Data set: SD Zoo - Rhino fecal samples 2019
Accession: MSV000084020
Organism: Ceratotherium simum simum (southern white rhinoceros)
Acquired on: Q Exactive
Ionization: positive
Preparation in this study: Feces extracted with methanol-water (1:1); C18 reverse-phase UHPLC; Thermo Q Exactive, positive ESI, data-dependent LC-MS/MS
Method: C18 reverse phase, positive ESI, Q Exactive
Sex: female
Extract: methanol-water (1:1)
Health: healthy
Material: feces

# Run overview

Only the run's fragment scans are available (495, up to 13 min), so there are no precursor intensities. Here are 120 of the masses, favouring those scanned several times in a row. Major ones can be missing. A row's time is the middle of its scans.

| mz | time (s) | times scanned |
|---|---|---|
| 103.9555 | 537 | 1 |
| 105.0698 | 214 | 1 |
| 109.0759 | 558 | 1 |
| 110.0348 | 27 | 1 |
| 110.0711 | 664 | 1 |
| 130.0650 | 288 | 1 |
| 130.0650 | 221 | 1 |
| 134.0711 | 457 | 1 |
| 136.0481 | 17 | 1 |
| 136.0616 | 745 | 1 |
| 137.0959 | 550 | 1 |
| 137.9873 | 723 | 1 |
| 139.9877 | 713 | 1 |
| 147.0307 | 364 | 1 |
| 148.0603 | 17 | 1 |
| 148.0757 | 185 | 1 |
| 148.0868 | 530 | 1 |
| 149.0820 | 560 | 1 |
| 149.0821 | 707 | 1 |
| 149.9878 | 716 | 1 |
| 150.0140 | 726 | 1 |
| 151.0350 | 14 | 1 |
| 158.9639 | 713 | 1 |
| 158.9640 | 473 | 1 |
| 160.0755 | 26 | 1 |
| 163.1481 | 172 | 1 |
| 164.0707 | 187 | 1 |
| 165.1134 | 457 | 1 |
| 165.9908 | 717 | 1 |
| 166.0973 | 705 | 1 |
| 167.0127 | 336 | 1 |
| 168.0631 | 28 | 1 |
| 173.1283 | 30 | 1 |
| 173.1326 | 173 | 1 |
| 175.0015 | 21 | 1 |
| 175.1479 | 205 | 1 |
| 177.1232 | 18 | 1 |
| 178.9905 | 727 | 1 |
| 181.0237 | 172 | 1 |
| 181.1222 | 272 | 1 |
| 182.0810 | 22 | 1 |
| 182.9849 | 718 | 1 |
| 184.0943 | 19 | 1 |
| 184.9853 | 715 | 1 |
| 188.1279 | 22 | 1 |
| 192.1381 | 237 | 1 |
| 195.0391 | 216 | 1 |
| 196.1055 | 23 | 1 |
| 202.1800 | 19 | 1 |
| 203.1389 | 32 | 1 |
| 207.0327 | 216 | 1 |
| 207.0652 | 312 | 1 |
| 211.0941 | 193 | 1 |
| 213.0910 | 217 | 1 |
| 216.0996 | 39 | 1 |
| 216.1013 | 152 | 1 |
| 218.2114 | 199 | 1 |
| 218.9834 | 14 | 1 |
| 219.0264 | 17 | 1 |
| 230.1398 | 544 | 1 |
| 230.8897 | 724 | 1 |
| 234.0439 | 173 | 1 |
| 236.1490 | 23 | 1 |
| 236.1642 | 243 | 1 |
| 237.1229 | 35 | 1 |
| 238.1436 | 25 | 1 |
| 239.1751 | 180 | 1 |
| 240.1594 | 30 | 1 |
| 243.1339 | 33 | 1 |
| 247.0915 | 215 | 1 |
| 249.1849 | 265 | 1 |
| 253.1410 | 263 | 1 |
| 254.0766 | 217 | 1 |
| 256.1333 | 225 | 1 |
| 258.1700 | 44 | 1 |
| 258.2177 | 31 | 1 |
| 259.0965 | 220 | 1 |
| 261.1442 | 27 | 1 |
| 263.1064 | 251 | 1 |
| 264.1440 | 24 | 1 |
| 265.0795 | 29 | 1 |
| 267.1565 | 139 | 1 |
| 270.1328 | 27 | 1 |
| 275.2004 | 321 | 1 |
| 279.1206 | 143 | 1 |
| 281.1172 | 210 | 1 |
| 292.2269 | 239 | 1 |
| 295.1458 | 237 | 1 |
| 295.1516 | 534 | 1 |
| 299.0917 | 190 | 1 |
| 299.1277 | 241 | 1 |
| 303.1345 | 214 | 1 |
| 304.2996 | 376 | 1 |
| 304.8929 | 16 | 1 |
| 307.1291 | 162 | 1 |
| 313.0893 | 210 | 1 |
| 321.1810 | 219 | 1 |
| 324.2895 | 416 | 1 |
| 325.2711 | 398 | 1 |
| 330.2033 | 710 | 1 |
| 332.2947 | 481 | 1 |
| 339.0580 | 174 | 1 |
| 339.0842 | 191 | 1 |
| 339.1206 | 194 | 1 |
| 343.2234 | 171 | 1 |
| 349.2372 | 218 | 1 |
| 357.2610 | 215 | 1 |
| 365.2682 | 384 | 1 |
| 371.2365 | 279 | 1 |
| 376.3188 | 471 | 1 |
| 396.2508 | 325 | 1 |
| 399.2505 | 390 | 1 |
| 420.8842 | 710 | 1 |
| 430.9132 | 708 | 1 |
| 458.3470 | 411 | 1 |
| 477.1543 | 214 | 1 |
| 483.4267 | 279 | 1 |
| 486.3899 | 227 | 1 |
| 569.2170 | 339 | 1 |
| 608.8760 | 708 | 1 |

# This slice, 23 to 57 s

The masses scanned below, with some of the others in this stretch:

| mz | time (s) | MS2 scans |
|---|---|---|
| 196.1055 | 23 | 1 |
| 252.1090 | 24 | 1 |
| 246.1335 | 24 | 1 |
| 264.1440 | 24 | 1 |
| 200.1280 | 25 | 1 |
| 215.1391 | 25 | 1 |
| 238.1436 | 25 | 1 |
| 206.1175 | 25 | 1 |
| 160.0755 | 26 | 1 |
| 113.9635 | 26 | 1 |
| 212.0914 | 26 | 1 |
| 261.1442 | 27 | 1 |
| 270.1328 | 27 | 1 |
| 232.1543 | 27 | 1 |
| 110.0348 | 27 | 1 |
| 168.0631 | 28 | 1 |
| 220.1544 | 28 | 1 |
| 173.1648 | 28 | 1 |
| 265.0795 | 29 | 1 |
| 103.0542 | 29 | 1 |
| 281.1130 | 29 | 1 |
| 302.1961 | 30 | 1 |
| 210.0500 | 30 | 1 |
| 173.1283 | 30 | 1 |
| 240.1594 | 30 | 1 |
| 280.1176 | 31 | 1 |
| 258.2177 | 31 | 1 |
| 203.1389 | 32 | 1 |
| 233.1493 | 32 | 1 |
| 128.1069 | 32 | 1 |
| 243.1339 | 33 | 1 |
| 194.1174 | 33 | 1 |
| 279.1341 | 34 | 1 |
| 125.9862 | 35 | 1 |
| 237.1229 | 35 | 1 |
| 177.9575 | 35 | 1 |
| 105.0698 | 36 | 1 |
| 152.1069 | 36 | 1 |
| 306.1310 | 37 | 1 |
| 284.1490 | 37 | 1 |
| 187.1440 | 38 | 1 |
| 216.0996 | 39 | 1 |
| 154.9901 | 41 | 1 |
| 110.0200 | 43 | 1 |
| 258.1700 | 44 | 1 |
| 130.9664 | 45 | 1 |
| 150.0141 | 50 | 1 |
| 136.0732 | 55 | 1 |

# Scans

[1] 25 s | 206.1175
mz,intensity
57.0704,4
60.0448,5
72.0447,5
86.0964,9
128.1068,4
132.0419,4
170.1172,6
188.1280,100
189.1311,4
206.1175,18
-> Best ion formula, uncertain: C12H16NO2+. This scan alone may not settle the call. Some main peaks are unassigned, so the spectrum may be mixed.

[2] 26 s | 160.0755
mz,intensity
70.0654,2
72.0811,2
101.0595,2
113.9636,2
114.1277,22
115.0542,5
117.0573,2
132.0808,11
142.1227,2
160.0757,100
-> Ion C10H10NO+, likely [M+H]+ of C10H9NO; structure open.

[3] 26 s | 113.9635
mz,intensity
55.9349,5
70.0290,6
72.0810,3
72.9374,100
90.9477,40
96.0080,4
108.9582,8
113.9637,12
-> Probably not a sample metabolite as such: iron adduct ion, FeC2H4NO+.

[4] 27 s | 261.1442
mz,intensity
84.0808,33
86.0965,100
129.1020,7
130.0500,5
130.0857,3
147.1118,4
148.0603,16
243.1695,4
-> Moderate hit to Leu-Glu, CC(C)CC(N)C(=O)NC(CCC(=O)O)C(=O)O; C11H20N2O5 as [M+H]+. The formula is firmer than the structure. Class: Organic acids and derivatives > Carboxylic acids and derivatives.
Peaks: 148.0603 = C5H10NO4+; 130.0857 = C6H12NO2+; 130.0500 = C5H8NO3+; 129.1020 = C6H13N2O+; 86.0965 = C5H12N+; 84.0808 = C5H10N+

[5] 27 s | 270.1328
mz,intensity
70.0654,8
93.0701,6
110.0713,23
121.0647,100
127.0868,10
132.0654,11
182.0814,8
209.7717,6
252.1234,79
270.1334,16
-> Ion C13H20NO5+, likely [M+H]+ of C13H19NO5; structure open.
Peaks: 270.1334 = precursor; 252.1234 = C13H18NO4+; 182.0814 = C9H12NO3+; 132.0654 = C5H10NO3+; 121.0647 = C8H9O+; 93.0701 = C7H9+; 70.0654 = C4H8N+

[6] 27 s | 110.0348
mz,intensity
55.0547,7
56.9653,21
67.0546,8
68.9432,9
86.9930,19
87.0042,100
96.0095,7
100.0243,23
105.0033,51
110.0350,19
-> Ion formula C4H4N3O+; adduct and structure open. May be an in-source fragment. Some main peaks are unassigned, so the spectrum may be mixed.

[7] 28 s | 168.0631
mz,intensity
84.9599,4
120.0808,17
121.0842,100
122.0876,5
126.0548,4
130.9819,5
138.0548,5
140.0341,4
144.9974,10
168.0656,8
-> Ion formula C6H11NNaO3+; adduct and structure open. This ion alone may not settle the call. Some main peaks are unassigned, so the spectrum may be mixed.

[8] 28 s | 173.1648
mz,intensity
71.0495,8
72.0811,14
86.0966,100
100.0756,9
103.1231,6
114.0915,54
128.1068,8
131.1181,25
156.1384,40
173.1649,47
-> Ion C9H21N2O+, likely [M+H]+ of C9H20N2O; structure open. Likely class: Carboximidic acids and derivatives.
Candidates for C9H20N2O [M+H]+, with the chance of each: N-(5-aminopentyl)butanamide, CCCC(=O)NCCCCCN (in silico), p=0.10; N-(5-aminopentyl)-2-methylpropanamide, CC(C)C(=O)NCCCCCN, p=0.09; not listed, p=0.81
Peaks: 173.1649 = precursor; 156.1384 = C9H18NO+; 131.1181 = C6H15N2O+; 128.1068 = C7H14NO+; 114.0915 = C6H12NO+; 103.1231 = C5H15N2+; 100.0756 = C5H10NO+; 86.0966 = C5H12N+; 72.0811 = C4H10N+; 71.0495 = C4H7O+

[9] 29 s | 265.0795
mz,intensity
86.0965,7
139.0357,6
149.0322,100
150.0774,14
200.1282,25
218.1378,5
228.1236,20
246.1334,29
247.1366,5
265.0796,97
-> [M+Na]+ of C10H14N2O5; best candidate, uncertain: Thymidine, Cc1cn(C2CC(O)C(CO)O2)c(=O)[nH]c1=O. Likely class: Pyrimidine nucleosides.
Candidates for C10H14N2O5 [M+Na]+, with the chance of each: Thymidine, Cc1cn(C2CC(O)C(CO)O2)c(=O)[nH]c1=O, p=0.52; Cc1cn(C2OCC(O)C2CO)c(=O)nc1O, p=0.07; not listed, p=0.41
Peaks: 265.0796 = precursor; 149.0322 = C5H6N2NaO2+; 86.0965 = C5H12N+

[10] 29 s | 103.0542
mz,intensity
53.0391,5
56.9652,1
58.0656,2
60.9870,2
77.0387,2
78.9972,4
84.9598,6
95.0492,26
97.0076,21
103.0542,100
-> Ion formula C8H7+; adduct and structure open. This ion alone may not settle the call.

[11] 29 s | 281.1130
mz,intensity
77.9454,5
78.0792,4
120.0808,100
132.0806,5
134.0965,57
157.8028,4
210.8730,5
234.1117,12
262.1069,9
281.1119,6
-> Best ion formula, uncertain: C13H17N2O5+. Likely class: Carboxylic acids and derivatives.
Candidates for C13H16N2O5 [M+H]+, with the chance of each: H-phe-asp-oh, NC(Cc1ccccc1)C(=O)NC(CC(=O)O)C(=O)O, p=0.43; not listed, p=0.57
Peaks: 281.1119 = precursor; 134.0965 = C9H12N+; 132.0806 = C9H10N+; 120.0808 = C8H10N+

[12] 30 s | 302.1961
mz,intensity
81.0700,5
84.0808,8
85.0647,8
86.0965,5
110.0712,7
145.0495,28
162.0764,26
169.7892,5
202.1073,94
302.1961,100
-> [M+H]+ of C15H27NO5, probably CC1(C)CC(O)CC(C)(C)N1CCOC(=O)CCC(=O)O.
Candidates for C15H27NO5 [M+H]+, with the chance of each: CC1(C)CC(O)CC(C)(C)N1CCOC(=O)CCC(=O)O, p=0.73; not listed, p=0.27
Peaks: 302.1961 = precursor; 202.1073 = C9H16NO4+; 162.0764 = C6H12NO4+; 145.0495 = C6H9O4+; 86.0965 = C5H12N+; 85.0647 = C5H9O+; 84.0808 = C5H10N+ tetrahydropyridinium (piperidine type); 81.0700 = C6H9+

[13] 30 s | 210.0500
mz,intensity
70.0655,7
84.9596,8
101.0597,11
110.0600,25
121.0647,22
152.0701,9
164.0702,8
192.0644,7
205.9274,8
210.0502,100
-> Fragments with one fitting formula: 110.0600 C6H8NO+.

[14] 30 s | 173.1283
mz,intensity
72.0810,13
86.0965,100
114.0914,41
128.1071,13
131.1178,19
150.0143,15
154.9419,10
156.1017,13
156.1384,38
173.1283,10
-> Ion C8H17N2O2+, likely [M+H]+ of C8H16N2O2; structure open. Likely class: Carboxylic acids and derivatives. This scan alone may not settle the call.
Peaks: 173.1283 = precursor; 156.1017 = C8H14NO2+; 131.1178 = C6H15N2O+; 128.1071 = C7H14NO+; 114.0914 = C6H12NO+; 86.0965 = C5H12N+; 72.0810 = C4H10N+

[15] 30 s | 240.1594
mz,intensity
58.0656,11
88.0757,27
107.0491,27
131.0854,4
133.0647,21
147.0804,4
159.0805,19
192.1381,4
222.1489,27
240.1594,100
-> Ion formula C13H22NO3+; adduct and structure open.
Peaks: 240.1594 = precursor; 222.1489 = C13H20NO2+; 192.1381 = C12H18NO+; 159.0805 = C11H11O+; 147.0804 = C10H11O+; 131.0854 = C10H11+; 107.0491 = C7H7O+; 88.0757 = C4H10NO+; 58.0656 = C3H8N+

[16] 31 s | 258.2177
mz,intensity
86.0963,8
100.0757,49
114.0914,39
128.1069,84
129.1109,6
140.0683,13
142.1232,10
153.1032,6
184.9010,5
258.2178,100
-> Ion C13H28N3O2+, likely [M+H]+ of C13H27N3O2; structure open.
Candidates for C13H27N3O2 [M+H]+, with the chance of each: CCCC(=O)NCCCCNCCCNC(C)=O (in silico), p=0.12; CCCC(=O)NCCCNCCCCNC(C)=O (in silico), p=0.07; not listed, p=0.81
Peaks: 258.2178 = precursor; 142.1232 = C8H16NO+; 128.1069 = C7H14NO+; 114.0914 = C6H12NO+; 100.0757 = C5H10NO+; 86.0963 = C5H12N+

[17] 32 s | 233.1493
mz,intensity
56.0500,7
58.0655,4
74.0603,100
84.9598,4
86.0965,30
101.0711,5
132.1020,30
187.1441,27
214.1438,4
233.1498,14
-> Ion C10H21N2O4+, likely [M+H]+ of C10H20N2O4; structure open. Likely class: Carboxylic acids and derivatives.
Peaks: 233.1498 = precursor; 187.1441 = C9H19N2O2+; 132.1020 = C6H14NO2+; 101.0711 = C4H9N2O+; 86.0965 = C5H12N+; 74.0603 = C3H8NO+; 56.0500 = C3H6N+

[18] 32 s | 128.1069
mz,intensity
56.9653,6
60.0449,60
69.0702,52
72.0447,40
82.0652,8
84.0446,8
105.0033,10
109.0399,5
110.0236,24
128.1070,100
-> Ion formula C7H14NO+; adduct and structure open.
Peaks: 128.1070 = precursor; 84.0446 = C4H6NO+; 82.0652 = C5H8N+; 72.0447 = C3H6NO+; 69.0702 = C5H9+; 60.0449 = C2H6NO+

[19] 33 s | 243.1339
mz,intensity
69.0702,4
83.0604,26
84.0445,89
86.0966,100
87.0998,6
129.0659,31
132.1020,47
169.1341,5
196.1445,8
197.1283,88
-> Ion C11H19N2O4+, likely [M+H]+ of C11H18N2O4; structure open. Likely class: Carboxylic acids and derivatives.
Candidates for C11H18N2O4 [M+H]+, with the chance of each: 3-(5-butan-2-yl-3,6-dioxopiperazin-2-yl)propanoic acid, CCC(C)C1NC(=O)C(CCC(=O)O)NC1=O, p=0.07; PyroglutamylIsoleucine, CCC(C)C(NC(=O)C1CCC(=O)N1)C(=O)O, p=0.06; Pyroglutamylleucine, CC(C)CC(NC(=O)C1CCC(=O)N1)C(=O)O, p=0.05; not listed, p=0.82
Peaks: 197.1283 = C10H17N2O2+; 169.1341 = C9H17N2O+; 132.1020 = C6H14NO2+; 129.0659 = C5H9N2O2+; 86.0966 = C5H12N+; 84.0445 = C4H6NO+; 83.0604 = C4H7N2+

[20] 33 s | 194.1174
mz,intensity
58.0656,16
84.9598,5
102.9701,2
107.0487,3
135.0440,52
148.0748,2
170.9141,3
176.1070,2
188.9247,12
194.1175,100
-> [M]+ of C11H16NO2; best candidate, uncertain: (4-carboxyphenyl)methyl-trimethylazanium, C[N+](C)(C)Cc1ccc(C(=O)O)cc1.
Candidates for C11H16NO2 [M]+, with the chance of each: (4-carboxyphenyl)methyl-trimethylazanium, C[N+](C)(C)Cc1ccc(C(=O)O)cc1, p=0.66; (3-carboxyphenyl)methyl-trimethylazanium, C[N+](C)(C)Cc1cccc(C(=O)O)c1, p=0.03; not listed, p=0.31
Peaks: 194.1175 = precursor; 176.1070 = C11H14NO+; 135.0440 = C8H7O2+; 107.0487 = C7H7O+; 58.0656 = C3H8N+

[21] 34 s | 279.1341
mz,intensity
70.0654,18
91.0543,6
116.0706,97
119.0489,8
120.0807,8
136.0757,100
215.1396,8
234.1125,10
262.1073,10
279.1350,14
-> Level 2: tyrosyl-proline | C14H18N2O4 | [M+H]+ | c1(O)ccc(CC(N)C(=O)N2CCCC2C(=O)O)cc1. Belongs to Carboxylic acids and derivatives.
Peaks: 279.1350 = precursor; 262.1073 = C14H16NO4+; 234.1125 = C13H16NO3+; 136.0757 = C8H10NO+ tyrosine immonium; 120.0807 = C8H10N+ phenylalanine immonium; 119.0489 = C8H7O+; 116.0706 = C5H10NO2+; 91.0543 = C7H7+ benzyl/tropylium; 70.0654 = C4H8N+ pyrrolinium (proline/pyrrolidine immonium)

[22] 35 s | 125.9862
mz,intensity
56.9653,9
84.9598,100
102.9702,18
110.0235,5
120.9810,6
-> Probably not a sample metabolite as such: calcium adduct ion, CaC3H4NO2+.

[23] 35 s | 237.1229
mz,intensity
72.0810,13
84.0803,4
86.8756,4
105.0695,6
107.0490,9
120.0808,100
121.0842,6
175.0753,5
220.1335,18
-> Ion C12H17N2O3+, likely [M+H]+ of C12H16N2O3; structure open. Likely class: Carboxylic acids and derivatives.
Peaks: 175.0753 = C11H11O2+; 120.0808 = C8H10N+; 107.0490 = C7H7O+; 105.0695 = C8H9+; 84.0803 = C5H10N+; 72.0810 = C4H10N+

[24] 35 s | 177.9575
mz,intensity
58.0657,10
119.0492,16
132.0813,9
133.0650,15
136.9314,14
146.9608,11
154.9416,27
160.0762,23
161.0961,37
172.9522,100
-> Likely inorganic or metal-containing ion.

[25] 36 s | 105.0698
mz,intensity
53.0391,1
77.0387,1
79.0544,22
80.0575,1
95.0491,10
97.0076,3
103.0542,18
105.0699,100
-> Ion formula C8H9+; adduct and structure open. May be an in-source fragment.

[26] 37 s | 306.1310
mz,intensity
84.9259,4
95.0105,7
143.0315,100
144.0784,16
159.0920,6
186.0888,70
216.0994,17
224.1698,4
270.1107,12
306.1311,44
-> Ion C14H21NNaO5+, likely [M+Na]+ of C14H21NO5; structure open.
Candidates for C14H21NO5 [M+Na]+, with the chance of each: 3,4,5,6-tetrahydroxy-2-(2-phenylethylamino)hexanal, O=CC(NCCc1ccccc1)C(O)C(O)C(O)CO, p=0.17; not listed, p=0.83
Peaks: 306.1311 = precursor; 216.0994 = C11H15NNaO2+; 186.0888 = C10H13NNaO+; 144.0784 = C8H11NNa+; 143.0315 = C4H8NaO4+; 95.0105 = C3H4NaO2+

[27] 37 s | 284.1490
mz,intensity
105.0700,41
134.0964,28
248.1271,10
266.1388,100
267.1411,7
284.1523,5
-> Comes out with scan 26, and together they fit one molecule, C14H21NO5, as [M+Na]+ there and [M+H]+ here. The ion is then C14H22NO5+.
Candidates for C14H21NO5 [M+H]+, with the chance of each: 3,4,5,6-tetrahydroxy-2-(2-phenylethylamino)hexanal, O=CC(NCCc1ccccc1)C(O)C(O)C(O)CO, p=0.14; OCC1OC(O)(CNCCc2ccccc2)C(O)C1O (in silico), p=0.05; OC1COC(O)(CNCCc2ccccc2)C(O)C1O (in silico), p=0.05; OCC1(O)OC(CNCCc2ccccc2)C(O)C1O, p=0.03; not listed, p=0.73
Peaks: 284.1523 = precursor; 266.1388 = C14H20NO4+; 134.0964 = C9H12N+; 105.0700 = C8H9+

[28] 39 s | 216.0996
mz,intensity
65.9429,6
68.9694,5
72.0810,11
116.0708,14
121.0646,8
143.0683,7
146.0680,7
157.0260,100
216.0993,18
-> Ion C11H15NNaO2+, likely [M+Na]+ of C11H15NO2; structure open. This scan alone may not settle the call.
Peaks: 216.0993 = precursor; 157.0260 = C8H6NaO2+; 121.0646 = C8H9O+; 116.0708 = C5H10NO2+; 72.0810 = C4H10N+

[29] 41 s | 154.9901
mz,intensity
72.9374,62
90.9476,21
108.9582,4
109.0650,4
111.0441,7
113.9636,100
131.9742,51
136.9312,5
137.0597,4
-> Likely inorganic or metal-containing ion.

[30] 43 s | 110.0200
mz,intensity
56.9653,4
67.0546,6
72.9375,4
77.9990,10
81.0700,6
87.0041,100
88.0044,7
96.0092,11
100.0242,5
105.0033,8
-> Likely inorganic or metal-containing ion. This scan alone may not settle the call.

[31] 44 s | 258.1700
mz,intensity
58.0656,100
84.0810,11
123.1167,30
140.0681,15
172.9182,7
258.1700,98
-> Ion C13H24NO4+, likely [M+H]+ of C13H23NO4; structure open.
Candidates for C13H23NO4 [M+H]+, with the chance of each: 4-oxo-4-(2,2,6,6-tetramethylpiperidin-4-yl)oxybutanoic acid, CC1(C)CC(OC(=O)CCC(=O)O)CC(C)(C)N1, p=0.24; COC(=O)CC(=O)OC1CC(C)(C)NC(C)(C)C1, p=0.07; not listed, p=0.69
Peaks: 258.1700 = precursor; 123.1167 = C9H15+; 84.0810 = C5H10N+; 58.0656 = C3H8N+

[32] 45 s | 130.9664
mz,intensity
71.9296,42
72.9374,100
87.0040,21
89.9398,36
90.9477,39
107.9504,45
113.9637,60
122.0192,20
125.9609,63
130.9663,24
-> Likely inorganic or metal-containing ion.

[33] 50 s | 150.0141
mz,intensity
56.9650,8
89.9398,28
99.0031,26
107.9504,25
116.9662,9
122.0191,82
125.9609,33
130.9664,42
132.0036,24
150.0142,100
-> Precursor loses H2O to 132.0036, CO to 122.0191.

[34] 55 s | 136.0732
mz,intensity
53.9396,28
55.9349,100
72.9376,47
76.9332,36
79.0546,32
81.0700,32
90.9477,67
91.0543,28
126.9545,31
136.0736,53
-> Likely inorganic or metal-containing ion.

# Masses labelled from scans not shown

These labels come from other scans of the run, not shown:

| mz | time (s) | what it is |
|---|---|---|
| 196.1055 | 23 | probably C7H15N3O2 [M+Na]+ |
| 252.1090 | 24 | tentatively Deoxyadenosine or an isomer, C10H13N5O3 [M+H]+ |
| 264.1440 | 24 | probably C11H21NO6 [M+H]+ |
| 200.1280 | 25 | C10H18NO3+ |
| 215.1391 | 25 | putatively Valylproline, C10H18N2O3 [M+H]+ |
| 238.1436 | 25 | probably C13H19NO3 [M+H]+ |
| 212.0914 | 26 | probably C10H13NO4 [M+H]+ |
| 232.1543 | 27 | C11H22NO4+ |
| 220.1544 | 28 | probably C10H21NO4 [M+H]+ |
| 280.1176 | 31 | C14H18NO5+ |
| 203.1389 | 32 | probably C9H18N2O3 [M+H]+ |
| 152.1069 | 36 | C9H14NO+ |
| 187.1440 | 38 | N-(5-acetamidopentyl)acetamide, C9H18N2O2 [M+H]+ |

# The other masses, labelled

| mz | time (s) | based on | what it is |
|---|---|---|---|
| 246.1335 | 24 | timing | probably [M+H-H2O]+ of the molecule that gives 264.1440 (C11H21NO6) |
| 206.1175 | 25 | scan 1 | tentatively C12H16NO2+ (the spectrum may be mixed) |
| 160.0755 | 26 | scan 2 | probably C10H9NO [M+H]+ |
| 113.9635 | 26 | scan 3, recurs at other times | probably an iron adduct ion (perhaps background, or a peak's tail) |
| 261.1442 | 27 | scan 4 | tentatively Leu-Glu or an isomer, C11H20N2O5 [M+H]+ |
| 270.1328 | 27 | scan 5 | probably C13H19NO5 [M+H]+ |
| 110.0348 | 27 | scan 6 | probably C4H4N3O+ (the spectrum may be mixed) |
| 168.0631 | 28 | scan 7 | probably C6H11NNaO3+ (the spectrum may be mixed) |
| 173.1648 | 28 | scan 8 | probably C9H20N2O [M+H]+ |
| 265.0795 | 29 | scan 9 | tentatively Thymidine, C10H14N2O5 [M+Na]+ |
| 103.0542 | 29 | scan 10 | probably C8H7+ |
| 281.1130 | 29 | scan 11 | tentatively C13H17N2O5+ |
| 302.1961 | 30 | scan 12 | likely CC1(C)CC(O)CC(C)(C)N1CCOC(=O)CCC(=O)O, C15H27NO5 [M+H]+, usually a lab contaminant |
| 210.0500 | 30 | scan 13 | unlabelled |
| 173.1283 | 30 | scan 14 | probably C8H16N2O2 [M+H]+ |
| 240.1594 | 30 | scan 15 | C13H22NO3+ |
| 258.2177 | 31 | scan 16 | probably C13H27N3O2 [M+H]+ |
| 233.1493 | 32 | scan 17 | probably C10H20N2O4 [M+H]+ |
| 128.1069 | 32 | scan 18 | C7H14NO+ |
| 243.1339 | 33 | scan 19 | probably C11H18N2O4 [M+H]+ |
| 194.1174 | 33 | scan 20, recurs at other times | tentatively (4-carboxyphenyl)methyl-trimethylazanium, C11H16NO2 [M]+, usually a lab contaminant (perhaps background, or a peak's tail) |
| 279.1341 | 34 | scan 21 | putatively tyrosyl-proline, C14H18N2O4 [M+H]+ |
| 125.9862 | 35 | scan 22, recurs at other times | probably a calcium adduct ion (perhaps background, or a peak's tail) |
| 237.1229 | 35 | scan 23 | probably C12H16N2O3 [M+H]+ |
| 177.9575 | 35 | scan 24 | probably an inorganic or metal-containing ion |
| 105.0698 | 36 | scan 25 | probably C8H9+ |
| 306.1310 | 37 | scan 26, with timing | probably [M+Na]+ of the molecule that gives 284.1490 (C14H21NO5) |
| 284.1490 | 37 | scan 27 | probably C14H21NO5 [M+H]+ |
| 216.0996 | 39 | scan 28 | probably C11H15NO2 [M+Na]+ |
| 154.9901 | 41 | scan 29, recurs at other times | probably an inorganic or metal-containing ion (perhaps background, or a peak's tail) |
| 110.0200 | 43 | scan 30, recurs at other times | probably an inorganic or metal-containing ion (perhaps background, or a peak's tail) |
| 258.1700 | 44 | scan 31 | probably C13H23NO4 [M+H]+ |
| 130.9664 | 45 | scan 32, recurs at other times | probably an inorganic or metal-containing ion (perhaps background, or a peak's tail) |
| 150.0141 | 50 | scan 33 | unlabelled |
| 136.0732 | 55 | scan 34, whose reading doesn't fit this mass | unlabelled |

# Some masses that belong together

- At 24 s, 2 masses probably come from one molecule, C11H21NO6: 264.1440 [M+H]+ and 246.1335 [M+H-H2O]+.
- At 37 s, 2 masses probably come from one molecule, C14H21NO5: 284.1490 [M+H]+ and 306.1310 [M+Na]+.